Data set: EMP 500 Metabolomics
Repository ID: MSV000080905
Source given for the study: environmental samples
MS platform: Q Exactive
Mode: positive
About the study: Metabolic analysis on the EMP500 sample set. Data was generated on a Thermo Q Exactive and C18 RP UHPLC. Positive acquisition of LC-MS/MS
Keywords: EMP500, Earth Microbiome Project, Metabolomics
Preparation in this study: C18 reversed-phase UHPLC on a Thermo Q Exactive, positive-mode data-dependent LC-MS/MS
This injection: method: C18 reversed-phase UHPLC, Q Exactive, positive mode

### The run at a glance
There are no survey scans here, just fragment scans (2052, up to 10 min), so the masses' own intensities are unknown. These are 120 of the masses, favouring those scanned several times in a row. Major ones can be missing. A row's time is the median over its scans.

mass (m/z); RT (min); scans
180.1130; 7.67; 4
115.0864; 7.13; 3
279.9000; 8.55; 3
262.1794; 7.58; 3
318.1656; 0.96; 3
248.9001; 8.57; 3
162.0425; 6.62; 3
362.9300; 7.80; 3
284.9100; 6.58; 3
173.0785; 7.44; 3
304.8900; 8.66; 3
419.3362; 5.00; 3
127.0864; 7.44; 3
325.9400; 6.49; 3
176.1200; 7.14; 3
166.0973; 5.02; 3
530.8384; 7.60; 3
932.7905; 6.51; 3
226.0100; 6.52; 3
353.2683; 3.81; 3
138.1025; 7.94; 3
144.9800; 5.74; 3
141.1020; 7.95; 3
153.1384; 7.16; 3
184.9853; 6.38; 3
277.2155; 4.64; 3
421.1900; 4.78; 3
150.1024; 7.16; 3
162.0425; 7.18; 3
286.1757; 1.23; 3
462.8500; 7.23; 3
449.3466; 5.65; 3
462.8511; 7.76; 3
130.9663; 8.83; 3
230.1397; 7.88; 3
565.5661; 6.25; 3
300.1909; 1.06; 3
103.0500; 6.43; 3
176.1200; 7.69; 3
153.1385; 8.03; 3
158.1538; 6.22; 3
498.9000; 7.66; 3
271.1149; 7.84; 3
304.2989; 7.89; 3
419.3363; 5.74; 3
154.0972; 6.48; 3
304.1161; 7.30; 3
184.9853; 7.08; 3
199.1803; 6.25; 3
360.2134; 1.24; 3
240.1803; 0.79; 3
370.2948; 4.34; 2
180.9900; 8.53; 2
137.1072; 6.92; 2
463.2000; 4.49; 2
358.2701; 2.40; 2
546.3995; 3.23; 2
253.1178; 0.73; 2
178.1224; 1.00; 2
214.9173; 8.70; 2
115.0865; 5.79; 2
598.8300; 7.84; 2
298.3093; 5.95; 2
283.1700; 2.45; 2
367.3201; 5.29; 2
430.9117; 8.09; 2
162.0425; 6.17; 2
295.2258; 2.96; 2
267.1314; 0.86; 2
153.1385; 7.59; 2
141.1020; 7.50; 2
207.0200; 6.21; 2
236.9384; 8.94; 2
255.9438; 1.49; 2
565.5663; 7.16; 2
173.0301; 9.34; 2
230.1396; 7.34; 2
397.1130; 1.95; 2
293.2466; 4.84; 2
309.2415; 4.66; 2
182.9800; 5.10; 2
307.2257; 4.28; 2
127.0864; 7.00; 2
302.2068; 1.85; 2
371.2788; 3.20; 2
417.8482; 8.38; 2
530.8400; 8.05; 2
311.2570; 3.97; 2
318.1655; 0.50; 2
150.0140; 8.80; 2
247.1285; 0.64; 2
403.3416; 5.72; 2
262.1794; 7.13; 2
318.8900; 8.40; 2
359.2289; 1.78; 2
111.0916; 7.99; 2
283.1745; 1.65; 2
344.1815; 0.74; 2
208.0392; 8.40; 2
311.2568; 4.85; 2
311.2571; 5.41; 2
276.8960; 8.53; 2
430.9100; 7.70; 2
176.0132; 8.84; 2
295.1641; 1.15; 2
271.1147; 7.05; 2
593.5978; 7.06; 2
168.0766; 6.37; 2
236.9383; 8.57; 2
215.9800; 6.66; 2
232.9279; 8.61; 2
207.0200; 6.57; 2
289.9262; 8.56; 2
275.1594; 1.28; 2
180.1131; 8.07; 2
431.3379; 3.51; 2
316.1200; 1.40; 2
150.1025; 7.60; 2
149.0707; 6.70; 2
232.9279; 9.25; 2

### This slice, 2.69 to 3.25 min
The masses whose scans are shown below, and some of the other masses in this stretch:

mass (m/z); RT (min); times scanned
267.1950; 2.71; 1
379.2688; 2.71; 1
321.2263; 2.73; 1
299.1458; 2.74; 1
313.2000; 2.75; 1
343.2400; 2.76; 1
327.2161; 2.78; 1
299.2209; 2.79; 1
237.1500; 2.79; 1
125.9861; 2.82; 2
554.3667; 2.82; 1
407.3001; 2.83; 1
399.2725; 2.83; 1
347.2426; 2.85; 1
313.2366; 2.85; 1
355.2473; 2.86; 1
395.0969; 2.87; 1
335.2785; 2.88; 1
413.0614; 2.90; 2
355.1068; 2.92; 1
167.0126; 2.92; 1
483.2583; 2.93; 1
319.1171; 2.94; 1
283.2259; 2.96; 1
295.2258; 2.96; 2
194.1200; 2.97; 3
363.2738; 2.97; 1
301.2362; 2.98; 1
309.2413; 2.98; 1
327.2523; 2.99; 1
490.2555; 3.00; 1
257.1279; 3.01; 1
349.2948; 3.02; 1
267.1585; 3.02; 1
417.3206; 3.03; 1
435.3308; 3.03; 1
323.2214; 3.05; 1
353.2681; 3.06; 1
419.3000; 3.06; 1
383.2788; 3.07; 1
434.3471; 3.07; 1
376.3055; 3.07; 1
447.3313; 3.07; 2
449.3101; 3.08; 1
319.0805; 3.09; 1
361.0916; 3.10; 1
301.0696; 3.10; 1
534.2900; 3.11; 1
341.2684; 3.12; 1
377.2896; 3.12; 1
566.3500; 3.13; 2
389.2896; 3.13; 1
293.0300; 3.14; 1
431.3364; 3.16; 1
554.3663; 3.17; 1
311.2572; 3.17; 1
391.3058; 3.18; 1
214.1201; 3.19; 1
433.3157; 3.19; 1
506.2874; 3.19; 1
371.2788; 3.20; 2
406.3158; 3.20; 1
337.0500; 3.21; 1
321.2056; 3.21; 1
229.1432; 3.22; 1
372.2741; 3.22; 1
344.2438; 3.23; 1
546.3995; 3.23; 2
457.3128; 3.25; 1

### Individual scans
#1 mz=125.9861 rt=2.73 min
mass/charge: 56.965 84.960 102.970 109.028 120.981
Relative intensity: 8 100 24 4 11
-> Probably not a sample metabolite as such: calcium adduct ion, CaC3H4NO2+.

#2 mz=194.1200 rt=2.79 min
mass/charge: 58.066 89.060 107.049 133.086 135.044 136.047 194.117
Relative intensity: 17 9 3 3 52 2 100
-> C11H16NO2+; most likely C11H15NO2 as [M+H]+. No structure assigned.
Assigned peaks:
m/z 194.117 C11H16NO2+ precursor
m/z 135.044 C8H7O2+ (C3H9N lost)
m/z 107.049 C7H7O+ (C4H9NO lost)
m/z 58.066 C3H8N+ (C8H8O2 lost)
Structure candidates for C11H15NO2 [M+H]+, most likely first:
Butyl 4-aminobenzoate, CCCCOC(=O)c1ccc(N)cc1 (20%)
pentyl pyridine-4-carboxylate, CCCCCOC(=O)c1ccncc1 (4%)
not listed (76%)

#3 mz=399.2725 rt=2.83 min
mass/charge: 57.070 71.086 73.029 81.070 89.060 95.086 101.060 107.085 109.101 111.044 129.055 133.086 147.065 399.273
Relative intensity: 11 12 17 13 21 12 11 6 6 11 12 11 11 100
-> Fragments with one fitting formula: 133.086 C6H13O3+, 129.055 C6H9O3+, 111.044 C6H7O2+, 109.101 C8H13+, 107.085 C8H11+, 101.060 C5H9O2+, 95.086 C7H11+, 89.060 C4H9O2+, 81.070 C6H9+, 73.029 C3H5O2+, 71.086 C5H11+, 57.070 C4H9+. Commonly read as 133.086 (polyethylene glycol unit), 89.060 (polyethylene glycol unit), though other structures fit. Formula: undetermined. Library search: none.

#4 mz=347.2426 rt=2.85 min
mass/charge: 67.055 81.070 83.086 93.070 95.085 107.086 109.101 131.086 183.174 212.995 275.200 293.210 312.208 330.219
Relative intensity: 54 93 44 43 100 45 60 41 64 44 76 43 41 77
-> C18H35O6+; most likely C18H34O6 as [M+H]+. No structure assigned.
Assigned peaks:
m/z 293.210 C18H29O3+ (3 H2O lost)
m/z 275.200 C18H27O2+
m/z 183.174 C12H23O+ (C6H12O5 lost)
m/z 131.086 C10H11+
m/z 109.101 C8H13+
m/z 107.086 C8H11+
m/z 95.085 C7H11+
m/z 93.070 C7H9+
m/z 83.086 C6H11+
m/z 81.070 C6H9+
m/z 67.055 C5H7+

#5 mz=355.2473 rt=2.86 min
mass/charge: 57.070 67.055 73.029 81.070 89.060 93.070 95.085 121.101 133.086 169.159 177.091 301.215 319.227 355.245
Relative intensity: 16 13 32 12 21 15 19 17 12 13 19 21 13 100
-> C20H35O5+; most likely C20H34O5 as [M+H]+. No structure assigned.
Assigned peaks:
m/z 355.245 C20H35O5+ precursor
m/z 319.227 C20H31O3+ (2 H2O lost)
m/z 301.215 C20H29O2+ (3 H2O lost)
m/z 177.091 C11H13O2+
m/z 169.159 C11H21O+ (C9H14O4 lost)
m/z 121.101 C9H13+
m/z 95.085 C7H11+
m/z 93.070 C7H9+
m/z 81.070 C6H9+
m/z 73.029 C3H5O2+
m/z 67.055 C5H7+
m/z 57.070 C4H9+

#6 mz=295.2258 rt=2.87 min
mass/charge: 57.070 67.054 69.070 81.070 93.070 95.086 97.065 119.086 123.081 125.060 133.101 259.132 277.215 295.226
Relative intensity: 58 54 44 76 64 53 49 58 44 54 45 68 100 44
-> Ion formula C18H31O3+; adduct and structure open.
Assigned peaks:
m/z 295.226 C18H31O3+ precursor
m/z 277.215 C18H29O2+ (H2O lost)
m/z 133.101 C10H13+ (C8H18O3 lost)
m/z 125.060 C7H9O2+ (C11H22O lost)
m/z 123.081 C8H11O+ (C10H20O2 lost)
m/z 119.086 C9H11+ (C9H20O3 lost)
m/z 97.065 C6H9O+ (C12H22O2 lost)
m/z 95.086 C7H11+
m/z 93.070 C7H9+
m/z 81.070 C6H9+
m/z 69.070 C5H9+
m/z 67.054 C5H7+
m/z 57.070 C4H9+

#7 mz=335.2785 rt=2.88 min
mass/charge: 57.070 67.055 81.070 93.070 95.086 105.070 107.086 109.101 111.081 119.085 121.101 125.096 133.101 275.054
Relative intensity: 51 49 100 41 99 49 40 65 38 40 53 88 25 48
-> Best ion formula, uncertain: C19H35N4O+. This ion alone may not settle the call.
Assigned peaks:
m/z 133.101 C10H13+
m/z 125.096 C8H13O+
m/z 121.101 C9H13+
m/z 119.085 C9H11+
m/z 111.081 C7H11O+
m/z 109.101 C8H13+
m/z 107.086 C8H11+
m/z 105.070 C8H9+
m/z 95.086 C7H11+
m/z 93.070 C7H9+
m/z 81.070 C6H9+
m/z 67.055 C5H7+
m/z 57.070 C4H9+

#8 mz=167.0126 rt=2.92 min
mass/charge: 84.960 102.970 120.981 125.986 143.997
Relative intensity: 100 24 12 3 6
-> Likely inorganic or metal-containing ion.

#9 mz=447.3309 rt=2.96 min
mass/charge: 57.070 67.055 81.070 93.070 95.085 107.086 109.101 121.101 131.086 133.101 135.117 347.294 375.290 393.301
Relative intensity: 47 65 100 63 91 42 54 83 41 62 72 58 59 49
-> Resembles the [M+H]+ spectrum of 13,14-dihydro Prostaglandin F1-alpha (CCCCCC(O)CCC1C(O)CC(O)C1CCCCCCC(=O)O, m/z 359.2792); the precursor differs by +C4H8O2. Formula C24H46O7, [M+H]+. Treat the relationship as a lead only.
Assigned peaks:
m/z 393.301 C24H41O4+ (3 H2O lost)
m/z 375.290 C24H39O3+
m/z 135.117 C10H15+
m/z 133.101 C10H13+
m/z 131.086 C10H11+
m/z 121.101 C9H13+
m/z 109.101 C8H13+
m/z 107.086 C8H11+
m/z 95.085 C7H11+
m/z 93.070 C7H9+
m/z 81.070 C6H9+
m/z 67.055 C5H7+

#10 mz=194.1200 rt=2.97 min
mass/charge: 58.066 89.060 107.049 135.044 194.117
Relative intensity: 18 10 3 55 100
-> C11H16NO2+; most likely C11H15NO2 as [M+H]+. No structure assigned.
Assigned peaks:
m/z 194.117 C11H16NO2+ precursor
m/z 135.044 C8H7O2+ (C3H9N lost)
m/z 107.049 C7H7O+ (C4H9NO lost)
m/z 58.066 C3H8N+ (C8H8O2 lost)
Structure candidates for C11H15NO2 [M+H]+, most likely first:
Butyl 4-aminobenzoate, CCCCOC(=O)c1ccc(N)cc1 (20%)
pentyl pyridine-4-carboxylate, CCCCCOC(=O)c1ccncc1 (4%)
not listed (76%)

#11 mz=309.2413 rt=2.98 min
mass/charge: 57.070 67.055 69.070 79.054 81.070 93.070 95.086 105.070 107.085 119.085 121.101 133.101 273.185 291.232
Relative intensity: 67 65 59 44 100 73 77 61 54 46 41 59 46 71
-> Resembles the [M+H]+ spectrum of FA 18:3;O (m/z 295.2268); the precursor differs by +CH2. That gives C19H32O3 ([M+H]+). Suggests one more CH2 (methylated form or homolog). The link is tentative.
Assigned peaks:
m/z 291.232 C19H31O2+ (H2O lost)
m/z 133.101 C10H13+ (C9H20O3 lost)
m/z 121.101 C9H13+ (C10H20O3 lost)
m/z 119.085 C9H11+ (C10H22O3 lost)
m/z 107.085 C8H11+
m/z 105.070 C8H9+
m/z 95.086 C7H11+
m/z 93.070 C7H9+
m/z 81.070 C6H9+
m/z 79.054 C6H7+
m/z 69.070 C5H9+
m/z 67.055 C5H7+
m/z 57.070 C4H9+

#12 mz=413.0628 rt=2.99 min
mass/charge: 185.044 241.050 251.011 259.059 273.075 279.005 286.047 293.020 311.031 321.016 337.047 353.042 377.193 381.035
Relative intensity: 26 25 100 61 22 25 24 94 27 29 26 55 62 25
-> Losses from the precursor: C2H4O2 to 353.042, C6H10O5 to 251.011. Formula: undetermined. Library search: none.

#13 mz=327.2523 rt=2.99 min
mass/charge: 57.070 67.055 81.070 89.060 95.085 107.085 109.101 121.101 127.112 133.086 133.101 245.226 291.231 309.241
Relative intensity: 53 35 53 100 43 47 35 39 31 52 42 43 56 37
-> C19H35O4+; most likely C19H34O4 as [M+H]+. No structure assigned.
Assigned peaks:
m/z 309.241 C19H33O3+ (H2O lost)
m/z 291.231 C19H31O2+ (2 H2O lost)
m/z 245.226 C18H29+
m/z 133.101 C10H13+
m/z 127.112 C8H15O+
m/z 121.101 C9H13+
m/z 109.101 C8H13+
m/z 107.085 C8H11+
m/z 95.085 C7H11+
m/z 81.070 C6H9+
m/z 67.055 C5H7+
m/z 57.070 C4H9+

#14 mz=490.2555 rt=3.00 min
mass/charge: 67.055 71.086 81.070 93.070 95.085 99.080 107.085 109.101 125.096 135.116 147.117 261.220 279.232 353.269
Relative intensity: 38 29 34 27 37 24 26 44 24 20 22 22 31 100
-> Fragments with one fitting formula: 147.117 C11H15+, 135.116 C10H15+, 125.096 C8H13O+, 109.101 C8H13+, 107.085 C8H11+, 95.085 C7H11+, 93.070 C7H9+, 81.070 C6H9+, 71.086 C5H11+, 67.055 C5H7+. Ranked ion formulas (unconfirmed): C23H41NO8P+, score 0.38. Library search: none.

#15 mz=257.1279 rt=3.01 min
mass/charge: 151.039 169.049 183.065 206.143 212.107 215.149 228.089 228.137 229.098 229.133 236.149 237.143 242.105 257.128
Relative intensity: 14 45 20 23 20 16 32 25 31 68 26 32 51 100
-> Ion formula C15H17N2O2+; adduct and structure open.
Assigned peaks:
m/z 257.128 C15H17N2O2+ precursor
m/z 242.105 C14H14N2O2+•
m/z 229.133 C14H17N2O+ (CO lost)
m/z 229.098 C13H13N2O2+ (C2H4 lost)
m/z 228.089 C13H12N2O2+•
m/z 212.107 C14H14NO+ (CH3NO lost)

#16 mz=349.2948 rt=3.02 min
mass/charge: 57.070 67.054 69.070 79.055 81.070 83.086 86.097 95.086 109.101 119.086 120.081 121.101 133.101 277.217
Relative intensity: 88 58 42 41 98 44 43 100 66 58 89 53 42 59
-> Fragments with one fitting formula: 133.101 C10H13+, 121.101 C9H13+, 120.081 C8H10N+, 119.086 C9H11+, 109.101 C8H13+, 95.086 C7H11+, 86.097 C5H12N+, 83.086 C6H11+, 81.070 C6H9+, 79.055 C6H7+, 69.070 C5H9+, 67.054 C5H7+, 57.070 C4H9+. Commonly read as 120.081 (phenylalanine immonium), 86.097 (leucine or isoleucine immonium), though other structures fit. Formula: undetermined. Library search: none.

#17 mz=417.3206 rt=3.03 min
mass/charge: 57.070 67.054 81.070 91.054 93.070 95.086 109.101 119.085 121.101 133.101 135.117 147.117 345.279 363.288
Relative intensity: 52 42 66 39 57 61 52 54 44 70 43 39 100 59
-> Best ion formula, uncertain: C23H45O6+.
Assigned peaks:
m/z 363.288 C23H39O3+ (3 H2O lost)
m/z 345.279 C23H37O2+
m/z 147.117 C11H15+
m/z 135.117 C10H15+
m/z 133.101 C10H13+
m/z 121.101 C9H13+
m/z 119.085 C9H11+
m/z 109.101 C8H13+
m/z 95.086 C7H11+
m/z 93.070 C7H9+
m/z 91.054 C7H7+
m/z 81.070 C6H9+
m/z 67.054 C5H7+
m/z 57.070 C4H9+

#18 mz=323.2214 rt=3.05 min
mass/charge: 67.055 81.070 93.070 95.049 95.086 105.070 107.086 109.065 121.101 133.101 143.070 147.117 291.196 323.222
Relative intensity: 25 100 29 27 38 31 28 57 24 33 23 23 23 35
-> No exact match. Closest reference: FA 18:3;O2 ([M+H-H2O]+ 293.2111), shifted by +30.0106 (+CH2O). Ion formula C19H31O4+. The formula is firmer than the structure.
Assigned peaks:
m/z 323.222 C19H31O4+ precursor
m/z 147.117 C11H15+ (C8H16O4 lost)
m/z 133.101 C10H13+ (C9H18O4 lost)
m/z 121.101 C9H13+
m/z 109.065 C7H9O+
m/z 107.086 C8H11+
m/z 105.070 C8H9+
m/z 95.086 C7H11+
m/z 95.049 C6H7O+
m/z 93.070 C7H9+
m/z 81.070 C6H9+
m/z 67.055 C5H7+

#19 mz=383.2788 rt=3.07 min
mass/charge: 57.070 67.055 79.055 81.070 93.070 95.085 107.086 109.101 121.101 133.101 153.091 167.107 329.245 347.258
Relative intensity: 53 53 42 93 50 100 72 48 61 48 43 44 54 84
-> Level 3: related to FA 20:3;O2, with +C2H4O (+44.0262 Da). Likely C22H38O5, observed as [M+H]+. The formula is firmer than the structure.
Assigned peaks:
m/z 347.258 C22H35O3+ (2 H2O lost)
m/z 167.107 C10H15O2+
m/z 153.091 C9H13O2+
m/z 133.101 C10H13+
m/z 121.101 C9H13+
m/z 109.101 C8H13+
m/z 107.086 C8H11+
m/z 95.085 C7H11+
m/z 93.070 C7H9+
m/z 81.070 C6H9+
m/z 79.055 C6H7+
m/z 67.055 C5H7+
m/z 57.070 C4H9+

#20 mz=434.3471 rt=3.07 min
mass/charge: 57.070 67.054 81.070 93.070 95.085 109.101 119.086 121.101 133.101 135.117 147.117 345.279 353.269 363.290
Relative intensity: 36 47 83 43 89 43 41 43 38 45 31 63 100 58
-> Ranked ion formulas (unconfirmed): C23H48NO6+, score 0.68. Under C23H48NO6+: peaks explained: 363.290 C23H39O3+, 353.269 C21H37O4+, 345.279 C23H37O2+, 147.117 C11H15+, 135.117 C10H15+, 133.101 C10H13+, 121.101 C9H13+, 119.086 C9H11+, 109.101 C8H13+, 95.085 C7H11+, 93.070 C7H9+, 81.070 C6H9+, 67.054 C5H7+, 57.070 C4H9+. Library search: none.

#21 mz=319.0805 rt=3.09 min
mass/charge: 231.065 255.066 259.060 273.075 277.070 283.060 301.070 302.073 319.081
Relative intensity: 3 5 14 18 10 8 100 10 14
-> C16H15O7+; most likely C16H14O7 as [M+H]+. No structure assigned.
Assigned peaks:
m/z 319.081 C16H15O7+ precursor
m/z 301.070 C16H13O6+ (H2O lost)
m/z 283.060 C16H11O5+ (2 H2O lost)
m/z 277.070 C14H13O6+ (C2H2O lost)
m/z 273.075 C15H13O5+ (CH2O2 lost)
m/z 259.060 C14H11O5+ (C2H4O2 lost)
m/z 255.066 C15H11O4+ (CH2O2 + H2O lost)

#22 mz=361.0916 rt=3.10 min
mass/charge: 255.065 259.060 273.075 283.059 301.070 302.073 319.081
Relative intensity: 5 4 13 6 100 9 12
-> C18H17O8+; most likely C18H16O8 as [M+H]+. No structure assigned.
Assigned peaks:
m/z 319.081 C16H15O7+ (C2H2O lost)
m/z 301.070 C16H13O6+ (C2H4O2 lost)
m/z 283.059 C16H11O5+ (C2H6O3 lost)
m/z 273.075 C15H13O5+ (C3H4O3 lost)
m/z 259.060 C14H11O5+ (C4H6O3 lost)
m/z 255.065 C15H11O4+ (C3H6O4 lost)

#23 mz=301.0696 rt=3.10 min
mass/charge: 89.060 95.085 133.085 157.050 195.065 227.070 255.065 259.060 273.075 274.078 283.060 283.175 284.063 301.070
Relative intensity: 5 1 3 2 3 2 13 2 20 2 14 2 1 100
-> Comes out with scan 21, and together they fit one molecule, C16H14O7, as [M+H]+ there and [M+H-H2O]+ here. The ion is then C16H13O6+.
Assigned peaks:
m/z 301.070 C16H13O6+ precursor
m/z 283.060 C16H11O5+ (H2O lost)
m/z 273.075 C15H13O5+ (CO lost)
m/z 259.060 C14H11O5+ (C2H2O lost)
m/z 255.065 C15H11O4+ (CH2O2 lost)
m/z 227.070 C14H11O3+ (C2H2O3 lost)

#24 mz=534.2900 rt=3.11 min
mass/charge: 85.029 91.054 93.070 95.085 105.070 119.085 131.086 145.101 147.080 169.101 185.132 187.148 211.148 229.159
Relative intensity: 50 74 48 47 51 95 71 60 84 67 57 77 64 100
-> Ranked ion formulas (unconfirmed): C25H44NO11+, score 0.82. Top candidate: [M+NH4]+ of C25H40O11. Under C25H44NO11+: assigned ions: 229.159 C16H21O+, 211.148 C16H19+, 187.148 C14H19+, 185.132 C14H17+, 169.101 C13H13+, 147.080 C10H11O+, 145.101 C11H13+, 131.086 C10H11+, 119.085 C9H11+, 105.070 C8H9+, 95.085 C7H11+, 93.070 C7H9+, 91.054 C7H7+, 85.029 C4H5O2+. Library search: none.

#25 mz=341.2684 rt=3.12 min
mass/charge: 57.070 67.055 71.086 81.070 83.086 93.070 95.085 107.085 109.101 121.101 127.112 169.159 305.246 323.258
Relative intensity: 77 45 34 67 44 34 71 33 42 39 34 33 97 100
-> Tentatively the lipid FA 20:2;O2 (C20H36O4, [M+H]+).
Assigned peaks:
m/z 323.258 C20H35O3+ (H2O lost)
m/z 305.246 C20H33O2+ (2 H2O lost)
m/z 169.159 C11H21O+ (C9H16O3 lost)
m/z 127.112 C8H15O+
m/z 121.101 C9H13+
m/z 109.101 C8H13+
m/z 107.085 C8H11+
m/z 95.085 C7H11+
m/z 93.070 C7H9+
m/z 83.086 C6H11+
m/z 81.070 C6H9+
m/z 71.086 C5H11+
m/z 67.055 C5H7+
m/z 57.070 C4H9+

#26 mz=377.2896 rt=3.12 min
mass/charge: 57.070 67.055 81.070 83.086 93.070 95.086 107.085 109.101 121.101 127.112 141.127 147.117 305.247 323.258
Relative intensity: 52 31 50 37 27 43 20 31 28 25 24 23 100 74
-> Ion formula C20H41O6+; adduct and structure open. Likely class: Fatty Acyls.
Assigned peaks:
m/z 323.258 C20H35O3+ (3 H2O lost)
m/z 305.247 C20H33O2+
m/z 147.117 C11H15+
m/z 141.127 C9H17O+
m/z 127.112 C8H15O+
m/z 121.101 C9H13+
m/z 109.101 C8H13+
m/z 107.085 C8H11+
m/z 95.086 C7H11+
m/z 93.070 C7H9+
m/z 83.086 C6H11+
m/z 81.070 C6H9+
m/z 67.055 C5H7+
m/z 57.070 C4H9+

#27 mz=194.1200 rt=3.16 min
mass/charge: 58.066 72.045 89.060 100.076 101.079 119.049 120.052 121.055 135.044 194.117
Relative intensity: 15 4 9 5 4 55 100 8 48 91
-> Best ion formula, uncertain: C11H16NO2+.
Assigned peaks:
m/z 194.117 C11H16NO2+ precursor
m/z 135.044 C8H7O2+ (C3H9N lost)
m/z 119.049 C8H7O+ (C3H9NO lost)
m/z 100.076 C5H10NO+ (C6H6O lost)
m/z 58.066 C3H8N+ (C8H8O2 lost)

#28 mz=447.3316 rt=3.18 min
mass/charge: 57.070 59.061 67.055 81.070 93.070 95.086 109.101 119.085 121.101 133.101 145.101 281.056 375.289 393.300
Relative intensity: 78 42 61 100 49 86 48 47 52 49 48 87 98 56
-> Losses from the precursor: 3 H2O to 393.300. Fragments with one fitting formula: 145.101 C11H13+, 133.101 C10H13+, 121.101 C9H13+, 119.085 C9H11+, 109.101 C8H13+, 95.086 C7H11+, 93.070 C7H9+, 81.070 C6H9+, 67.055 C5H7+, 59.061 C2H7N2+, 57.070 C4H9+. Formula: undetermined. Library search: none.

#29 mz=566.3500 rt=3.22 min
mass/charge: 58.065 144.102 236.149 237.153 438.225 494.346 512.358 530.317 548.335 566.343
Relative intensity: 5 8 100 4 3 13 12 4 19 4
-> Best ion formula, uncertain: C31H52NO6S+.
Assigned peaks:
m/z 494.346 C28H48NO6+ (C3H4S lost)
m/z 236.149 C10H22NO5+
m/z 144.102 C7H14NO2+
m/z 58.065 C3H8N+

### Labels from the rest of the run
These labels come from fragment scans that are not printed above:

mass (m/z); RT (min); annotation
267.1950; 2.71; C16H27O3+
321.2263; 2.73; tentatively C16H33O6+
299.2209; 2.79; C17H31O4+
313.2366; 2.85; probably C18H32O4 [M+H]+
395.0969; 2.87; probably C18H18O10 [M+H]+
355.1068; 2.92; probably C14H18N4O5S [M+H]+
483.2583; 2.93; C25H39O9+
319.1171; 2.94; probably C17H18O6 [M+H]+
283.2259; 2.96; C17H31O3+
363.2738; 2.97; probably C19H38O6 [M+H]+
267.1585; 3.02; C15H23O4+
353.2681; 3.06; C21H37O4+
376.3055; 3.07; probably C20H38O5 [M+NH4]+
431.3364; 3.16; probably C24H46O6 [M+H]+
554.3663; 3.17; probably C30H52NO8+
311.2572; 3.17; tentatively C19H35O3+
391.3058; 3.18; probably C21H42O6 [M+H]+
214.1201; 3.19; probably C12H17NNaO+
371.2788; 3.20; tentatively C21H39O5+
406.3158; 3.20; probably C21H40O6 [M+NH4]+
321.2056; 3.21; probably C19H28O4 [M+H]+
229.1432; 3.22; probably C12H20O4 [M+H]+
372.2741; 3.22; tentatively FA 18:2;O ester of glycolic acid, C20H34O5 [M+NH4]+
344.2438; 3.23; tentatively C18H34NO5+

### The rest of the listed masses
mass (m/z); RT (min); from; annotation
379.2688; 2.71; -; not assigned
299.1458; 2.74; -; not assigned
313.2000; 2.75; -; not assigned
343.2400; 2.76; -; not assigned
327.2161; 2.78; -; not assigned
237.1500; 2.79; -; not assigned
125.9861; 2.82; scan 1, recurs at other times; probably a calcium adduct ion (perhaps background, or a peak's tail)
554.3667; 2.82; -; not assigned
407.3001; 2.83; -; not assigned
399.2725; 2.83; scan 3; not assigned
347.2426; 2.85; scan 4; probably C18H34O6 [M+H]+
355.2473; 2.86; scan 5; probably C20H34O5 [M+H]+
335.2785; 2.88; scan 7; tentatively C19H35N4O+
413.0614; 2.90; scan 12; not assigned
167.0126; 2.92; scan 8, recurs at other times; probably an inorganic or metal-containing ion (perhaps background, or a peak's tail)
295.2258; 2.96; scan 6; C18H31O3+
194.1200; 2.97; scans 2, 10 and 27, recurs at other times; probably C11H15NO2 [M+H]+ (perhaps background, or a peak's tail)
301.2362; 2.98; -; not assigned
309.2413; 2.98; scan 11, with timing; probably [M+H-H2O]+ of the molecule that gives 327.2523 (C19H34O4)
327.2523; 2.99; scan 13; probably C19H34O4 [M+H]+
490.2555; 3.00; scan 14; not assigned
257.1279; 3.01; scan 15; C15H17N2O2+
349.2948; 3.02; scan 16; not assigned
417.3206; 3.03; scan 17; tentatively C23H45O6+
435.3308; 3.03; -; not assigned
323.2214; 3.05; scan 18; C19H31O4+
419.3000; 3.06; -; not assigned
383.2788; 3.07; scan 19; probably C22H38O5 [M+H]+
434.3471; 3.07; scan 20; not assigned
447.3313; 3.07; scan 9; probably C24H46O7 [M+H]+
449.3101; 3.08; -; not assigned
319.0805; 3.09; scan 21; probably C16H14O7 [M+H]+
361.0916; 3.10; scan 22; probably C18H16O8 [M+H]+
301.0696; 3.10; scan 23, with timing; probably [M+H-H2O]+ of the molecule that gives 319.0805 (C16H14O7)
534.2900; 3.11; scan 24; not assigned
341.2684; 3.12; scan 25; tentatively FA 20:2;O2, C20H36O4 [M+H]+
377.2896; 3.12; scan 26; C20H41O6+
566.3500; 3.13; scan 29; tentatively C31H52NO6S+
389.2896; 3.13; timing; probably [M+H]+ of the molecule that gives 406.3158 (C21H40O6)
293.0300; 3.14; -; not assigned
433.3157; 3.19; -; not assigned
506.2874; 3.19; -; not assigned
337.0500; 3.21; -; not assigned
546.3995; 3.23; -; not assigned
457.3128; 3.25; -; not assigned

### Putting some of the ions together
- At 2.99 min, 2 masses probably come from one molecule, C19H34O4: 327.2523 [M+H]+ and 309.2413 [M+H-H2O]+.
- At 3.09 min, 2 masses probably come from one molecule, C16H14O7: 319.0805 [M+H]+ and 301.0696 [M+H-H2O]+.
- At 3.20 min, 2 masses probably come from one molecule, C21H40O6: 406.3158 [M+NH4]+ and 389.2896 [M+H]+.